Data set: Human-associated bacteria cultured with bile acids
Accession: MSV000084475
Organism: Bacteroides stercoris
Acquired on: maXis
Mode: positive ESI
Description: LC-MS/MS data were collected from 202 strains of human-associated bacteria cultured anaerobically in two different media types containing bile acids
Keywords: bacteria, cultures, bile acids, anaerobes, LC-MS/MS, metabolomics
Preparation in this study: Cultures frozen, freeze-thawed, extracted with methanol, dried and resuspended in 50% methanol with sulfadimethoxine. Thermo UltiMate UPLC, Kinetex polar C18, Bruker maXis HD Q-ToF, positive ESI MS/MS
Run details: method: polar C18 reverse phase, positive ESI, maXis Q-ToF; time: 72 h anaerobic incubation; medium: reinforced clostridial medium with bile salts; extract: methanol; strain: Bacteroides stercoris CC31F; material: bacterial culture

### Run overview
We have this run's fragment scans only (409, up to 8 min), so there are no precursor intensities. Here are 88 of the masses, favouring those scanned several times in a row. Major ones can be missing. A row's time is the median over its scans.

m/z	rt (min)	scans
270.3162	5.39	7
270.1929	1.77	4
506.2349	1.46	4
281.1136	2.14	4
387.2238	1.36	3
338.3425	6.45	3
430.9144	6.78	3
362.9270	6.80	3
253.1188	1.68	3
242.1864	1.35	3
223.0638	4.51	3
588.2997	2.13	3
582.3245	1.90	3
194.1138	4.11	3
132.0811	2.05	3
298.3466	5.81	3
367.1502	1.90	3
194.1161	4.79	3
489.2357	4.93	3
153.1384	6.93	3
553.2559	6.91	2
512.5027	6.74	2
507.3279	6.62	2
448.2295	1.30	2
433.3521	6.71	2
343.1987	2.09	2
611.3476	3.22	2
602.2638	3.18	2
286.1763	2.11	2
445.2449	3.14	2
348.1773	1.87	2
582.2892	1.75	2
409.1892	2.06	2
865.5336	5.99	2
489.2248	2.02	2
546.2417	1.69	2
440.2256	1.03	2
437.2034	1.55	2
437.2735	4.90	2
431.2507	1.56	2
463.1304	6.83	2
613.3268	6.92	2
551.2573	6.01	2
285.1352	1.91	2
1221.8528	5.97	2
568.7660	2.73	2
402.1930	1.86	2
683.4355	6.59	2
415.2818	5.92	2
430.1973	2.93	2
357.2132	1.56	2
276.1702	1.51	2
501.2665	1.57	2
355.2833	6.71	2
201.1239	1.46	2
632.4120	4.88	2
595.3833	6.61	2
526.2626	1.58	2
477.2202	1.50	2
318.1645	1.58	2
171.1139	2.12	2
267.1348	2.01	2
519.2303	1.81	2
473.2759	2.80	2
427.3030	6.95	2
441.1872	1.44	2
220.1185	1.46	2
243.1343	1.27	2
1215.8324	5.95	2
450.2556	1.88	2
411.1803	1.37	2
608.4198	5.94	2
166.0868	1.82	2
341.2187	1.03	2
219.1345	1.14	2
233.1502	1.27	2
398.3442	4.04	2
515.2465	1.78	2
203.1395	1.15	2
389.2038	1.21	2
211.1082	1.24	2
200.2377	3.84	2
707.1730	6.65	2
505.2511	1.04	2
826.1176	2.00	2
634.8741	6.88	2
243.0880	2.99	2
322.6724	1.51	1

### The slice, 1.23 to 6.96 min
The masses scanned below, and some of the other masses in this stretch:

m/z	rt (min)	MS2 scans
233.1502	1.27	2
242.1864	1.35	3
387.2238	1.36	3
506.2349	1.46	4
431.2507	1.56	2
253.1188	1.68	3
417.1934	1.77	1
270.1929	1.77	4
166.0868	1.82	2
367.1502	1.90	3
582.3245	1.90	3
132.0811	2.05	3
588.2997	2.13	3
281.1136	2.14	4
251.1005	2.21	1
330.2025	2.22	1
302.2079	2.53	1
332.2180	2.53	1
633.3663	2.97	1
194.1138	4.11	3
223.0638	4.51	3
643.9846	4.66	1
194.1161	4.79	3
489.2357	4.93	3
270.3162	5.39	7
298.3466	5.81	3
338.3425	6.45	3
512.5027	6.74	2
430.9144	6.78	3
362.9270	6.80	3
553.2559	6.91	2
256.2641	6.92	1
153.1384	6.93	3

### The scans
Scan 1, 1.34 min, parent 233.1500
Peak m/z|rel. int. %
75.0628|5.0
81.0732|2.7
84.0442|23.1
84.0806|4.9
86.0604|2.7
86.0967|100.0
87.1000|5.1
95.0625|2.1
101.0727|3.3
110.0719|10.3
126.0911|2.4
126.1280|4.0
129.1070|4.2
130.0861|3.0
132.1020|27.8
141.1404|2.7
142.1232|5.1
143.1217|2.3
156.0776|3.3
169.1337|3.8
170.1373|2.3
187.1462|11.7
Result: Likely formula C10H20N2O4 ([M+H]+, ion C10H21N2O4+). Likely class: Carboxylic acids and derivatives.
Candidates for C10H20N2O4 [M+H]+, with the chance of each:
Threonylleucine, CC(C)CC(NC(=O)C(N)C(C)O)C(=O)O (0.06)
Thr-Ile, CCC(C)C(NC(=O)C(N)C(C)O)C(=O)O (0.04)
none of these (0.90)
Peak assignments:
142.1232 = C8H16NO+ (loss of C2H5NO3)
132.1020 = C6H14NO2+ (loss of C4H7NO2)
126.1280 = C8H16N+ (loss of C2H5NO4)
86.0967 = C5H12N+ (loss of C5H9NO4)
84.0806 = C5H10N+ (loss of C5H11NO4)
84.0442 = C4H6NO+ (loss of C6H15NO3)

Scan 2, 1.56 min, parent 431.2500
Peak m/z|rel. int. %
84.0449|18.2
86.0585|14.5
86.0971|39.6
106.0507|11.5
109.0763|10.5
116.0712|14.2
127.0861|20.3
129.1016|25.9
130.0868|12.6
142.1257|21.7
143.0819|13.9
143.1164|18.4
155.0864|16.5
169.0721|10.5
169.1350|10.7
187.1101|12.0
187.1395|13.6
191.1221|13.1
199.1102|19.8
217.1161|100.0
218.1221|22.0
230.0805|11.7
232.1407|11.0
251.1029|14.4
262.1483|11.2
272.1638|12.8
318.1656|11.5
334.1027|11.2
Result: Likely formula C19H34N4O7 ([M+H]+, ion C19H35N4O7+). Likely class: Polypeptides. This scan alone may not settle the call.
Candidates for C19H34N4O7 [M+H]+, with the chance of each:
CC(C)CC(N)C(=O)NC(C(=O)N1CCCC1C(=O)NC(C(=O)O)C(C)O)C(C)O (in silico) (0.06)
CCC(C)C(N)C(=O)NC(C(=O)N1CCCC1C(=O)NC(C(=O)O)C(C)O)C(C)O (in silico) (0.05)
none of these (0.89)
Peak assignments:
318.1656 = C13H24N3O6+ (loss of C6H11NO)
272.1638 = C17H22NO2+
199.1102 = C12H13N3+•
187.1101 = C11H13N3+•
169.0721 = C6H9N4O2+
155.0864 = C12H11+
143.0819 = C6H11N2O2+
130.0868 = C6H12NO2+
129.1016 = C6H13N2O+
127.0861 = C6H11N2O+
116.0712 = C5H10NO2+
109.0763 = C6H9N2+
106.0507 = C3H8NO3+
86.0971 = C5H12N+
84.0449 = C4H6NO+

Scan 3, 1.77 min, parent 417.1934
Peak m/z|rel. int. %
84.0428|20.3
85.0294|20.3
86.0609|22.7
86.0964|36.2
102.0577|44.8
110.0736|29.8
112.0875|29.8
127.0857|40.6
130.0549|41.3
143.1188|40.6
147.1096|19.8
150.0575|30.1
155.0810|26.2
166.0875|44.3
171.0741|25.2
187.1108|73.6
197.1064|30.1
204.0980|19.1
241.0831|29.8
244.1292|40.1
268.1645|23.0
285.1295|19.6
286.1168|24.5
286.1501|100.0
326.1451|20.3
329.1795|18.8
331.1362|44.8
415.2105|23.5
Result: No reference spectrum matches. No formula scored well. Low-mass fragments fit 166.0875 C9H12NO2+, 143.1188 C7H15N2O+, 86.0964 C5H12N+, 86.0609 C4H8NO+, 85.0294 C4H5O2+. Often a marker: 86.0964 (leucine or isoleucine immonium); isomers are possible.

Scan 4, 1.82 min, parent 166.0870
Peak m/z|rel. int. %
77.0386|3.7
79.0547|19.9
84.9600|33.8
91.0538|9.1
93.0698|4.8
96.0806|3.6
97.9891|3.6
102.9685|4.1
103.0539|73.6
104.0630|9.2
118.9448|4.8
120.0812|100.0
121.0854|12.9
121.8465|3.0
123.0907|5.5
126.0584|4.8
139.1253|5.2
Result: Ion formula C9H12NO2+; adduct and structure open. Likely class: Carboxylic acids and derivatives.
Peak assignments:
120.0812 = C8H10N+ (loss of CH2O2)
103.0539 = C8H7+ (loss of CH5NO2)
93.0698 = C7H9+ (loss of C2H3NO2)
91.0538 = C7H7+ (loss of C2H5NO2)
79.0547 = C6H7+ (loss of C3H5NO2)

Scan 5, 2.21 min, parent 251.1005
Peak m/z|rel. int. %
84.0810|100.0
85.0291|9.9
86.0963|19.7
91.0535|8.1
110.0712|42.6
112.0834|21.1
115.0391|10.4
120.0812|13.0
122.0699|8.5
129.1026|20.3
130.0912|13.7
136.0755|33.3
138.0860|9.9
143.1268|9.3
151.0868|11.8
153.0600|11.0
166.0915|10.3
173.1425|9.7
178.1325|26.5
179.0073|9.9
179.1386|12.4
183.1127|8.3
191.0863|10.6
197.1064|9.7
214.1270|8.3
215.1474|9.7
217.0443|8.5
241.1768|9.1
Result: Ion formula C10H16N2NaO4+; adduct and structure open. This ion alone may not settle the call.
Peak assignments:
183.1127 = C9H15N2O2+ (loss of CHNaO2)
179.0073 = C5H4N2NaO4+ (loss of C5H12)
151.0868 = C8H11N2O+ (loss of C2H5NaO3)
136.0755 = C8H10NO+ (loss of C2H6NNaO3)
129.1026 = C6H13N2O+ (loss of C4H3NaO3)
120.0812 = C8H10N+ (loss of C2H6NNaO4)
115.0391 = C5H7O3+ (loss of C5H9N2NaO)
91.0535 = C7H7+ (loss of C3H9N2NaO4)
86.0963 = C5H12N+ (loss of C5H4NNaO4)
85.0291 = C4H5O2+ (loss of C6H11N2NaO2)
84.0810 = C5H10N+ (loss of C5H6NNaO4)

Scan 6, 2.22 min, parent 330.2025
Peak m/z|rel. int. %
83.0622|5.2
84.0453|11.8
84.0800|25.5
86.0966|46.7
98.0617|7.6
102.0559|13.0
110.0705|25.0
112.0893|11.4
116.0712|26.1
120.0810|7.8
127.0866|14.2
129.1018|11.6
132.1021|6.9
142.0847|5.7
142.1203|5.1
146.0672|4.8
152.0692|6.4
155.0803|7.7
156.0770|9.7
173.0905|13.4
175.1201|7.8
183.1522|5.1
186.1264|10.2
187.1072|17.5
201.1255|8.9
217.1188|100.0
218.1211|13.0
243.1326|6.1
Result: Likely formula C15H27N3O5 ([M+H]+, ion C15H28N3O5+).
Peak assignments:
217.1188 = C9H17N2O4+ (loss of C6H11NO)
187.1072 = C8H15N2O3+ (loss of C7H13NO2)
156.0770 = C6H10N3O2+ (loss of C9H18O3)
132.1021 = C6H14NO2+ (loss of C9H14N2O3)
129.1018 = C6H13N2O+
127.0866 = C6H11N2O+
120.0810 = C8H10N+
116.0712 = C5H10NO2+
110.0705 = C5H8N3+
102.0559 = C4H8NO2+
86.0966 = C5H12N+
84.0800 = C5H10N+
84.0453 = C4H6NO+

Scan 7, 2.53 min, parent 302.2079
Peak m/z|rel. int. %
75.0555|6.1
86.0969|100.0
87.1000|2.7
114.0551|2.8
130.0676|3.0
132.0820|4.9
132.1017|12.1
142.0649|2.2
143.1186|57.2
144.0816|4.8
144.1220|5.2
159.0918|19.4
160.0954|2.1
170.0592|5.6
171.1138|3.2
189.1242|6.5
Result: Likely formula C14H27N3O4 ([M+H]+, ion C14H28N3O4+).
Candidates for C14H27N3O4 [M+H]+, with the chance of each:
CC(C)CC(N)C(=O)NCC(=O)NC(CC(C)C)C(=O)O (0.13)
Leu-Gly-Ile, CCC(C)C(NC(=O)CNC(=O)C(N)CC(C)C)C(=O)O (0.08)
Ile-Gly-Leu, CCC(C)C(N)C(=O)NCC(=O)NC(CC(C)C)C(=O)O (0.07)
Ile-Gly-Ile, CCC(C)C(N)C(=O)NCC(=O)NC(C(=O)O)C(C)CC (0.05)
none of these (0.67)
Peak assignments:
189.1242 = C8H17N2O3+ (loss of C6H11NO)
159.0918 = C10H11N2+
144.0816 = C10H10N+
143.1186 = C7H15N2O+ (loss of C7H13NO3)
132.1017 = C6H14NO2+ (loss of C8H14N2O2)
132.0820 = C9H10N+
86.0969 = C5H12N+
75.0555 = C2H7N2O+

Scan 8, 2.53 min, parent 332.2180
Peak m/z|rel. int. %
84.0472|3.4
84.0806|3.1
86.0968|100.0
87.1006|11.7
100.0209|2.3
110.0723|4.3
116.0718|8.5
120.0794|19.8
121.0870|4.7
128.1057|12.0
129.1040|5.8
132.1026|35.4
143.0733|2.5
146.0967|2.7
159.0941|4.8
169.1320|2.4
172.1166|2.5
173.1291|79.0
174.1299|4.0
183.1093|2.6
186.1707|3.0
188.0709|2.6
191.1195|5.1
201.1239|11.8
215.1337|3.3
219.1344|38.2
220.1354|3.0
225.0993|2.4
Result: Likely formula C15H29N3O5 ([M+H]+, ion C15H30N3O5+).
Candidates for C15H29N3O5 [M+H]+, with the chance of each:
Ile-Ser-Ile, CCC(C)C(N)C(=O)NC(CO)C(=O)NC(C(=O)O)C(C)CC (0.11)
Leu-Ser-Leu, CC(C)CC(N)C(=O)NC(CO)C(=O)NC(CC(C)C)C(=O)O (0.06)
Ile-Ser-Leu, CCC(C)C(N)C(=O)NC(CO)C(=O)NC(CC(C)C)C(=O)O (0.04)
Leu-Ser-Ile, CCC(C)C(NC(=O)C(CO)NC(=O)C(N)CC(C)C)C(=O)O (0.04)
none of these (0.75)
Peak assignments:
219.1344 = C9H19N2O4+ (loss of C6H11NO)
201.1239 = C9H17N2O3+ (loss of C6H13NO2)
173.1291 = C8H17N2O2+ (loss of C7H13NO3)
132.1026 = C6H14NO2+
121.0870 = C5H13O3+
116.0718 = C5H10NO2+
110.0723 = C5H8N3+
86.0968 = C5H12N+

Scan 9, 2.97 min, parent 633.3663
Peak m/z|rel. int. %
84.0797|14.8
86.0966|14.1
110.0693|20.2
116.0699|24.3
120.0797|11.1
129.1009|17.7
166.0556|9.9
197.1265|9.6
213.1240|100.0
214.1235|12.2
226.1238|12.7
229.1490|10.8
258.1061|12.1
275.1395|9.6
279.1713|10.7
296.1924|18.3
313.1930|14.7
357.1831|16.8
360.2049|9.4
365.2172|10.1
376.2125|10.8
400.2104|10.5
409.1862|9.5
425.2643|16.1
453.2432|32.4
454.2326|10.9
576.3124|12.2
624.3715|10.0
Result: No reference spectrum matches. No formula scored well. Low-mass fragments fit 116.0699 C5H10NO2+, 86.0966 C5H12N+.

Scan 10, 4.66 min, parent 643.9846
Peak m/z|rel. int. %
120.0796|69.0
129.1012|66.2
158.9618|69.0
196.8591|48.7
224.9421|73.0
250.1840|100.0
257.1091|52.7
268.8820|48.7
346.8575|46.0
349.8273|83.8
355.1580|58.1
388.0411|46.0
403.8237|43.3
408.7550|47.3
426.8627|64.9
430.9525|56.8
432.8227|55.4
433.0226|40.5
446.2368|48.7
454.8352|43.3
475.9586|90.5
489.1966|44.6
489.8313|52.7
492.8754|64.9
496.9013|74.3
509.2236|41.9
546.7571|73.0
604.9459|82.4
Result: Likely inorganic or metal-containing ion.

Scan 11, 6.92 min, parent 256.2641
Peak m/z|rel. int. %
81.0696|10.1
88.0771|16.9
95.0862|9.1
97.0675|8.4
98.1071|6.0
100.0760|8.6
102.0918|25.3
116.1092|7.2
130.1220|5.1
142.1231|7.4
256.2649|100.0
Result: Likely formula C16H33NO ([M+H]+, ion C16H34NO+). Likely class: Fatty Acyls.
Candidates for C16H33NO [M+H]+, with the chance of each:
Palmitamide, CCCCCCCCCCCCCCCC(N)=O (0.31)
none of these (0.69)
Peak assignments:
256.2649 = precursor
142.1231 = C8H16NO+ (loss of C8H18)
130.1220 = C7H16NO+ (loss of C9H18)
102.0918 = C5H12NO+ (loss of C11H22)
100.0760 = C5H10NO+ (loss of C11H24)
95.0862 = C7H11+
81.0696 = C6H9+

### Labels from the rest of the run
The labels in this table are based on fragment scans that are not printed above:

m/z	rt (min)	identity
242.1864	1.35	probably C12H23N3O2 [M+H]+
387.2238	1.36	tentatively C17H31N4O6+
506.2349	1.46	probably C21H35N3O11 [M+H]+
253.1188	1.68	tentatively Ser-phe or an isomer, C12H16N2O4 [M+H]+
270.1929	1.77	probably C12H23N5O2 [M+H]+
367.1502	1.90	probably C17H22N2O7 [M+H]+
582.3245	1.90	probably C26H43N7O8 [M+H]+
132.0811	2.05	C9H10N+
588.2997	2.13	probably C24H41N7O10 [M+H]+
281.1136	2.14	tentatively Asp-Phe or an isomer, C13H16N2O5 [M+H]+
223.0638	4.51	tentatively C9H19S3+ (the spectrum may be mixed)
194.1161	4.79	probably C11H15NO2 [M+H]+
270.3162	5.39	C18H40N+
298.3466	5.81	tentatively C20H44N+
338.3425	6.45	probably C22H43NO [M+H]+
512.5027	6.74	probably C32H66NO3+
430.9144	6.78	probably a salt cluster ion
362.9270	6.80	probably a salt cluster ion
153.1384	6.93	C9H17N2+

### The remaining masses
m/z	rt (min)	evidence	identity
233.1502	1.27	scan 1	probably C10H20N2O4 [M+H]+
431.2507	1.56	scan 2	probably C19H34N4O7 [M+H]+
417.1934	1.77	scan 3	unlabelled
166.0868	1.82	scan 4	C9H12NO2+
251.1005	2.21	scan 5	probably C10H16N2NaO4+
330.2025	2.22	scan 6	probably C15H27N3O5 [M+H]+
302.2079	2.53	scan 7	probably C14H27N3O4 [M+H]+
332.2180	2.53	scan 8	probably C15H29N3O5 [M+H]+
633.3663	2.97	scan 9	unlabelled
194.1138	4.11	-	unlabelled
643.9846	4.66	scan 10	probably an inorganic or metal-containing ion
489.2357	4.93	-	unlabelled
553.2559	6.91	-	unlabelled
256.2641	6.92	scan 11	probably C16H33NO [M+H]+